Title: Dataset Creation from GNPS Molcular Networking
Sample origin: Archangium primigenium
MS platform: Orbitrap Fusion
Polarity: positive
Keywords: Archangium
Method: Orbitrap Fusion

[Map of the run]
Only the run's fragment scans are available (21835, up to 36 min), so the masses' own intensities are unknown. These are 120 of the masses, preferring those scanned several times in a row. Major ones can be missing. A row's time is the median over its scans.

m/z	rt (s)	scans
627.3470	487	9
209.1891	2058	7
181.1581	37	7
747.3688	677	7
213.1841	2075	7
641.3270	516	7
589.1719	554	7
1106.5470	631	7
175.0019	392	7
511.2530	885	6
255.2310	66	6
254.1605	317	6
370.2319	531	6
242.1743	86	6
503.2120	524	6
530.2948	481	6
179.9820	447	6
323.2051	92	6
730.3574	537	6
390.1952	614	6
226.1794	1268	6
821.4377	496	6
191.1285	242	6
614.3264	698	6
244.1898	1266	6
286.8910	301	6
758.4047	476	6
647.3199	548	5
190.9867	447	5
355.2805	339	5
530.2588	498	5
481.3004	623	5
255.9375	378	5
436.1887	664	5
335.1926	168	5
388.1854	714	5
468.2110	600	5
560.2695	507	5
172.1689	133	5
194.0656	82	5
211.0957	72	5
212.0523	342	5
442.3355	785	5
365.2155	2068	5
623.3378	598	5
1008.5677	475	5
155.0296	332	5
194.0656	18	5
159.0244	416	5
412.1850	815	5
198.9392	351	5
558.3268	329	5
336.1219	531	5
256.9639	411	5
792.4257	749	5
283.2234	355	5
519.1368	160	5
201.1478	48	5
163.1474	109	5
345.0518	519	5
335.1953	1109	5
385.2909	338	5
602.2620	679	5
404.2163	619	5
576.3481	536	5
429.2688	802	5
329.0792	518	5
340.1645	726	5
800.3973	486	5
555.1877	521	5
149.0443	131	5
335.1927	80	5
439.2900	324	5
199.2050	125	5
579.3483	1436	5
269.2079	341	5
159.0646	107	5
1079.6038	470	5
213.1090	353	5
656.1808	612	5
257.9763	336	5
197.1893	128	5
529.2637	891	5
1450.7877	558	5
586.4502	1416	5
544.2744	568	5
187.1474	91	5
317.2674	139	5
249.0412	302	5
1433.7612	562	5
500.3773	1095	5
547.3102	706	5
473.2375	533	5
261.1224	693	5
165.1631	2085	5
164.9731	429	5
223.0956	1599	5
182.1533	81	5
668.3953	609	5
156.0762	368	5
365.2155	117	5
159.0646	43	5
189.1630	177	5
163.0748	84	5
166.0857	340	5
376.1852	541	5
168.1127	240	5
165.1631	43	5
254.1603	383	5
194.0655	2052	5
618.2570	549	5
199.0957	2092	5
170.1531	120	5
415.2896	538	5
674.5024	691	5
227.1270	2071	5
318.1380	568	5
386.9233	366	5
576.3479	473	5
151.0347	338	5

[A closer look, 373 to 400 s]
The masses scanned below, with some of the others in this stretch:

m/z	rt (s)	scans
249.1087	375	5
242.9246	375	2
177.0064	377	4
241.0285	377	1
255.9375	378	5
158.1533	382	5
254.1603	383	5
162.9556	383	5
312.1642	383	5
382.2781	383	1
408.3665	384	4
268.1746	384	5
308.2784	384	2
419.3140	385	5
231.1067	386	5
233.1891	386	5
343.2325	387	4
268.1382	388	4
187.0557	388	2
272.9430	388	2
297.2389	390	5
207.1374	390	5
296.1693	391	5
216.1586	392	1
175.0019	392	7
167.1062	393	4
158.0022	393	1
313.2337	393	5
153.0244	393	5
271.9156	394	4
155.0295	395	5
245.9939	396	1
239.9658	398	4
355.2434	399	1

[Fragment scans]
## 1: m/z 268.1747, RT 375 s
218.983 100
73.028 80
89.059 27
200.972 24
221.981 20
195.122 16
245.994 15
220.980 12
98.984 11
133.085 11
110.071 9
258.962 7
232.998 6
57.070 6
Likely formula C11H22O6 ([M+NH4]+, ion C11H26NO6+). Much of the strong signal is not assigned to this ion.

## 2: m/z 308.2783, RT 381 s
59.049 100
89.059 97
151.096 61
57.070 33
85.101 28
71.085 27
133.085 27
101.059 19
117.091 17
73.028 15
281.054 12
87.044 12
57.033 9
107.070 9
[M+NH4]+ of C16H34O4; a weak lead is 2-[2-(2-decoxyethoxy)ethoxy]ethanol, CCCCCCCCCCOCCOCCOCCO or something close to it. Estimated probability 0.51. Class: Organooxygen compounds.
Chance of each structure for C16H34O4 [M+NH4]+: 2-[2-(2-decoxyethoxy)ethoxy]ethanol, CCCCCCCCCCOCCOCCOCCO 0.14; something else 0.86

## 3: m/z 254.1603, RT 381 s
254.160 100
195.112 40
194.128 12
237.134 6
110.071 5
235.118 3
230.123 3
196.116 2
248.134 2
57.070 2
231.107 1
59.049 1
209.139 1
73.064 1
Composition C11H20N5O2+; not identified further. Estimated probability 0.96. Class: Carboxylic acids and derivatives.
Chance of each structure for C11H19N5O2 [M+H]+: Verpacamide A, NC(N)=NCCCC1NC(=O)C2CCCN2C1=O 0.11; something else 0.89

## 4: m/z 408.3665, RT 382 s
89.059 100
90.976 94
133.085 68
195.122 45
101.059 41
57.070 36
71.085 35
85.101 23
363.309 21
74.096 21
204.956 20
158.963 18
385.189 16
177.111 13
Tentative composition C22H50NO5+. Estimated probability 0.74.

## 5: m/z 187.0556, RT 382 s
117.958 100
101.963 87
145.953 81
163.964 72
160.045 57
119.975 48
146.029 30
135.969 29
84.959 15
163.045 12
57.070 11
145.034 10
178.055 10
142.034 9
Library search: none. Formula: undetermined. Mass differences fit HCN to 160.045. By mass alone: 57.070 C4H9+.

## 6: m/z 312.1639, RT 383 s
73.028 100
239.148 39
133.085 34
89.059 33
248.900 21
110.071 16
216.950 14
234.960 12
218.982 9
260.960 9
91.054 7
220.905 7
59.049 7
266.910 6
Likely formula C12H22O8 ([M+NH4]+, ion C12H26NO8+). Estimated probability 0.74.
Chance of each structure for C12H22O8 [M+NH4]+: O=COCCOCCOCCOCCOCCOC=O (in silico) 0.14; O=C(O)CCOCCOCCOCCOCCC(=O)O 0.07; something else 0.79

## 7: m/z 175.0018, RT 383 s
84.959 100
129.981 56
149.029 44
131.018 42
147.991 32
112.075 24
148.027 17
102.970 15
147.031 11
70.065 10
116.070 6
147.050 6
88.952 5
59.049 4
Reads as metal adduct ion. Estimated probability 0.57.

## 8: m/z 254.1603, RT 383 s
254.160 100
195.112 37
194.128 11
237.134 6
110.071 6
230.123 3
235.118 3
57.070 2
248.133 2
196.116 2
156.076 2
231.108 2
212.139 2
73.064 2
Likely formula C11H19N5O2 ([M+H]+, ion C11H20N5O2+). Estimated probability 0.78. Class: Carboxylic acids and derivatives.
Chance of each structure for C11H19N5O2 [M+H]+: Verpacamide A, NC(N)=NCCCC1NC(=O)C2CCCN2C1=O 0.29; something else 0.71

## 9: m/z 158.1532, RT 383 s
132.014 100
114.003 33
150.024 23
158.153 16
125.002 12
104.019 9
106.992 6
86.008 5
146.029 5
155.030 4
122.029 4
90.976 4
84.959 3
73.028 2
Tentative composition C9H20NO+. This spectrum alone may not be enough to confirm it. Much of the strong signal is not assigned to this ion.

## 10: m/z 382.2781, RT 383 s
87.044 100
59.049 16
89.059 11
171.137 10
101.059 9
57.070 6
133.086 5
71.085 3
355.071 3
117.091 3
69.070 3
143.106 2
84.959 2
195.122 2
Likely formula C18H36O7 ([M+NH4]+, ion C18H40NO7+). Estimated probability 0.88.

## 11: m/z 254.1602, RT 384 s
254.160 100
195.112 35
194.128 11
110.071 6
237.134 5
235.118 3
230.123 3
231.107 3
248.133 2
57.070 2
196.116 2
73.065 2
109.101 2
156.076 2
Likely formula C11H19N5O2 ([M+H]+, ion C11H20N5O2+). Estimated probability 0.73.
Chance of each structure for C11H19N5O2 [M+H]+: Verpacamide A, NC(N)=NCCCC1NC(=O)C2CCCN2C1=O 0.27; something else 0.73

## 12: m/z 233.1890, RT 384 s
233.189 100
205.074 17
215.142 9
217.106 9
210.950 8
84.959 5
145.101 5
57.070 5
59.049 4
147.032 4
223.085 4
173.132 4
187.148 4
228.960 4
Tentative composition C16H25O+. This spectrum alone may not be enough to confirm it.

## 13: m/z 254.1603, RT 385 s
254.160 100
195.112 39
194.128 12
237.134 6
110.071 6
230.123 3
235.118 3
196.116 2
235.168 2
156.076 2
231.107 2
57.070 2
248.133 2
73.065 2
Tentative composition C11H20N5O2+. Estimated probability 0.57.
Chance of each structure for C11H19N5O2 [M+H]+: Verpacamide A, NC(N)=NCCCC1NC(=O)C2CCCN2C1=O 0.29; something else 0.71

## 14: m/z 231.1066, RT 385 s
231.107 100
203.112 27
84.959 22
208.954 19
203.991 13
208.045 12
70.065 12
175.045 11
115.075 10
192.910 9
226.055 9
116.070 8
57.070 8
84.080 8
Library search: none. Formula: undetermined. Mass differences fit CO to 203.112, C4H8 to 175.045. By mass alone: 116.070 C5H10NO2+, 70.065 C4H8N+, 57.070 C4H9+. Commonly read as 70.065 (proline immonium), though other structures fit.

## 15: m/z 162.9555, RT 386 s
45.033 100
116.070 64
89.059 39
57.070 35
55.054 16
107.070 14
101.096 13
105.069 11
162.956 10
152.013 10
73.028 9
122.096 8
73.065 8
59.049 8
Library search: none. Formula: undetermined.

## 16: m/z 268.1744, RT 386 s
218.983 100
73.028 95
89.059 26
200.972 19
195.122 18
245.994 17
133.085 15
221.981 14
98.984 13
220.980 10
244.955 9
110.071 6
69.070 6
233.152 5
Likely formula C11H22O6 ([M+NH4]+, ion C11H26NO6+). Much of the strong signal is not assigned to this ion.

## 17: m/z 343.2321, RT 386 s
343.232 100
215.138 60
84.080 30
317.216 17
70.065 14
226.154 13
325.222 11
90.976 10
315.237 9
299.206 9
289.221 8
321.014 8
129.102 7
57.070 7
[M+H]+ of C16H30N4O4; a weak lead is Lys-Pro-Val, CC(C)C(NC(=O)C1CCCN1C(=O)C(N)CCCCN)C(=O)O or something close to it. Estimated probability 0.51.
Chance of each structure for C16H30N4O4 [M+H]+: Lys-Pro-Val, CC(C)C(NC(=O)C1CCCN1C(=O)C(N)CCCCN)C(=O)O 0.23; something else 0.77

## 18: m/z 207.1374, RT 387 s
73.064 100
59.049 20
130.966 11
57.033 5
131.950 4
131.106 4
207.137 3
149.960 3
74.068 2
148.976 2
Tentative composition C13H19O2+. Estimated probability 0.84.

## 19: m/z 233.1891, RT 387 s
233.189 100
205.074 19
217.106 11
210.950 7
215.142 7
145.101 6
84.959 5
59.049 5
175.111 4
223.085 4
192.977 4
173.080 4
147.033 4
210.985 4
Tentative composition C16H25O+. This spectrum alone may not be enough to confirm it.

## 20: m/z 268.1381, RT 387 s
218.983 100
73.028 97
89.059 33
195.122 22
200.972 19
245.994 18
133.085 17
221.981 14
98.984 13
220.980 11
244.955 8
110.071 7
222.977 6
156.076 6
Likely formula C10H18O7 ([M+NH4]+, ion C10H22NO7+). Much of the strong signal is not assigned to this ion.

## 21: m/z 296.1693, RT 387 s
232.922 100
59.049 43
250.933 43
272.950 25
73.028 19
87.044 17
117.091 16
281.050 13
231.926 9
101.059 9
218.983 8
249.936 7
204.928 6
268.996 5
Tentative composition C12H26NO7+. Much of the strong signal is not assigned to this ion.

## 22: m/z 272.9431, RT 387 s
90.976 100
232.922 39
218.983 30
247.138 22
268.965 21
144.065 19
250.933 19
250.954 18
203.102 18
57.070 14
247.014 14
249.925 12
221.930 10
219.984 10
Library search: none. Formula: undetermined. By mass alone: 57.070 C4H9+.

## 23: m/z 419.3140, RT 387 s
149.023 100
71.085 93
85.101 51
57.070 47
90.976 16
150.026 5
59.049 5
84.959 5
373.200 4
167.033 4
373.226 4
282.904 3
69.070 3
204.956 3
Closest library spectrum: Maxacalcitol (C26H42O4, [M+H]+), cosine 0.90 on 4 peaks; too weak to name it. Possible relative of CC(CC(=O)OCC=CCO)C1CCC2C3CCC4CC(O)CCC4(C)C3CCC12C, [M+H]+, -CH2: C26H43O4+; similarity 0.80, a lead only. Tentative formulas, best first: C26H43O4+, score 0.71. Top candidate: [M+H]+ of C26H42O4. By mass alone: 85.101 C6H13+, 71.085 C5H11+, 59.049 C3H7O+, 57.070 C4H9+.

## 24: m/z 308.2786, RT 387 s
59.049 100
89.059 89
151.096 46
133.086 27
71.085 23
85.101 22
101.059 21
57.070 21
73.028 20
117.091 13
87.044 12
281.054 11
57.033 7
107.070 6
[M+NH4]+ of C16H34O4; a weak lead is 2-[2-(2-decoxyethoxy)ethoxy]ethanol, CCCCCCCCCCOCCOCCOCCO or something close to it. Estimated probability 0.51. Class: Organooxygen compounds.
Chance of each structure for C16H34O4 [M+NH4]+: 2-[2-(2-decoxyethoxy)ethoxy]ethanol, CCCCCCCCCCOCCOCCOCCO 0.14; something else 0.86

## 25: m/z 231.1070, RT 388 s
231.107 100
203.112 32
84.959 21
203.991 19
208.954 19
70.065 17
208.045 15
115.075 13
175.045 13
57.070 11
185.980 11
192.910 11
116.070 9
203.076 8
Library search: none. Formula: undetermined. Mass differences fit CO to 203.112, C2H4 to 203.076, C4H8 to 175.045. By mass alone: 116.070 C5H10NO2+, 70.065 C4H8N+. Commonly read as 70.065 (proline immonium), though other structures fit.

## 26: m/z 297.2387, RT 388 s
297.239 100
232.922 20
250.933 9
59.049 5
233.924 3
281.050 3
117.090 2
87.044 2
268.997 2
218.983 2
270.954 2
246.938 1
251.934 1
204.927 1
Tentative composition C16H34NaO3+. This ion alone may not settle the call.

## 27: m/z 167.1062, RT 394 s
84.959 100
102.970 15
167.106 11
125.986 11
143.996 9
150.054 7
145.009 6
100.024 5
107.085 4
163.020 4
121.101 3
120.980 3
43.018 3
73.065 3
Tentative composition C10H15O2+. Much of the strong signal is not assigned to this ion.

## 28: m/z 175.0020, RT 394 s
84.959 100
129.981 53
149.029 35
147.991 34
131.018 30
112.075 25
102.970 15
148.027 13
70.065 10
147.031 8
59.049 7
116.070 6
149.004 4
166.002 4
Reads as metal adduct ion. Estimated probability 0.57.

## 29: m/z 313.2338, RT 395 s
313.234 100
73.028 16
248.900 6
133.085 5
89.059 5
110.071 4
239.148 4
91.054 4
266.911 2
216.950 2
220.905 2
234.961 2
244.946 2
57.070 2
Likely formula C16H34O4 ([M+Na]+, ion C16H34NaO4+). This ion alone may not settle the call. Estimated probability 0.88.

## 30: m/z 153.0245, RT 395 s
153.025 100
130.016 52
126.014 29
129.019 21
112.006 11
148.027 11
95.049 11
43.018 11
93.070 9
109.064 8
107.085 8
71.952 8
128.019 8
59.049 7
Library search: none. Formula: undetermined. Mass differences fit HCN to 126.014.

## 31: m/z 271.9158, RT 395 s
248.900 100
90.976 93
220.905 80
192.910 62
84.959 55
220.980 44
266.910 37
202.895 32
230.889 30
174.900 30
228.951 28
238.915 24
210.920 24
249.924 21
Reads as inorganic or metal-containing ion. Estimated probability 0.80.

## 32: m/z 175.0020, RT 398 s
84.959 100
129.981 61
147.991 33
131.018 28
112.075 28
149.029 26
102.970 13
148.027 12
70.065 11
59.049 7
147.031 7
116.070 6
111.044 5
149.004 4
Reads as metal adduct ion. Estimated probability 0.57.

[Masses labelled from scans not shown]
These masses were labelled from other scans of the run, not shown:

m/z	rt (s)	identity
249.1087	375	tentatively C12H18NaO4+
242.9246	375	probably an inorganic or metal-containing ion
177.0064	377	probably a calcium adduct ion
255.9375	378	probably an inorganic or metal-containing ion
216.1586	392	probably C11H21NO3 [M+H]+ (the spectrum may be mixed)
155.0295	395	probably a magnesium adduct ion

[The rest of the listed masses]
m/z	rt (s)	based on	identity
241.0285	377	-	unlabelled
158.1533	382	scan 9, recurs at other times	tentatively C9H20NO+ (the spectrum may be mixed) (perhaps background, or a peak's tail)
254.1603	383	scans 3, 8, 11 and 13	probably C11H19N5O2 [M+H]+
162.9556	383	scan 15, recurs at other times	unlabelled (perhaps background, or a peak's tail)
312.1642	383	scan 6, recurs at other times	probably C12H22O8 [M+NH4]+ (perhaps background, or a peak's tail)
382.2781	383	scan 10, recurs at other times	probably C18H36O7 [M+NH4]+ (perhaps background, or a peak's tail)
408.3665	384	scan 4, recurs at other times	tentatively C22H50NO5+ (perhaps background, or a peak's tail)
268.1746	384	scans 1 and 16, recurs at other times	probably C11H22O6 [M+NH4]+ (the spectrum may be mixed) (perhaps background, or a peak's tail)
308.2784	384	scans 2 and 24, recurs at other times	tentatively 2-[2-(2-decoxyethoxy)ethoxy]ethanol or an isomer, C16H34O4 [M+NH4]+, usually a lab contaminant (perhaps background, or a peak's tail)
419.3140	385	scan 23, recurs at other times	unlabelled (perhaps background, or a peak's tail)
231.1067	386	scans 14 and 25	unlabelled
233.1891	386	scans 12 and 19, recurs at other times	tentatively C16H25O+ (perhaps background, or a peak's tail)
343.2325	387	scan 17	tentatively Lys-Pro-Val or an isomer, C16H30N4O4 [M+H]+
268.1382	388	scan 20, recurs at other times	probably C10H18O7 [M+NH4]+ (the spectrum may be mixed) (perhaps background, or a peak's tail)
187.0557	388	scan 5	unlabelled
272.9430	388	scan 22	unlabelled
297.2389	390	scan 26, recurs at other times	tentatively C16H34NaO3+ (perhaps background, or a peak's tail)
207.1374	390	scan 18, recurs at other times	tentatively C13H19O2+ (perhaps background, or a peak's tail)
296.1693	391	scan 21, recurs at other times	tentatively C12H26NO7+ (the spectrum may be mixed) (perhaps background, or a peak's tail)
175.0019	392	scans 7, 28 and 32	probably a metal adduct ion
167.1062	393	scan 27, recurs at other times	tentatively C10H15O2+ (the spectrum may be mixed) (perhaps background, or a peak's tail)
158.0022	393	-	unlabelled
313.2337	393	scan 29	probably C16H34O4 [M+Na]+
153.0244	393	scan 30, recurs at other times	unlabelled (perhaps background, or a peak's tail)
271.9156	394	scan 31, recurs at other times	probably an inorganic or metal-containing ion (perhaps background, or a peak's tail)
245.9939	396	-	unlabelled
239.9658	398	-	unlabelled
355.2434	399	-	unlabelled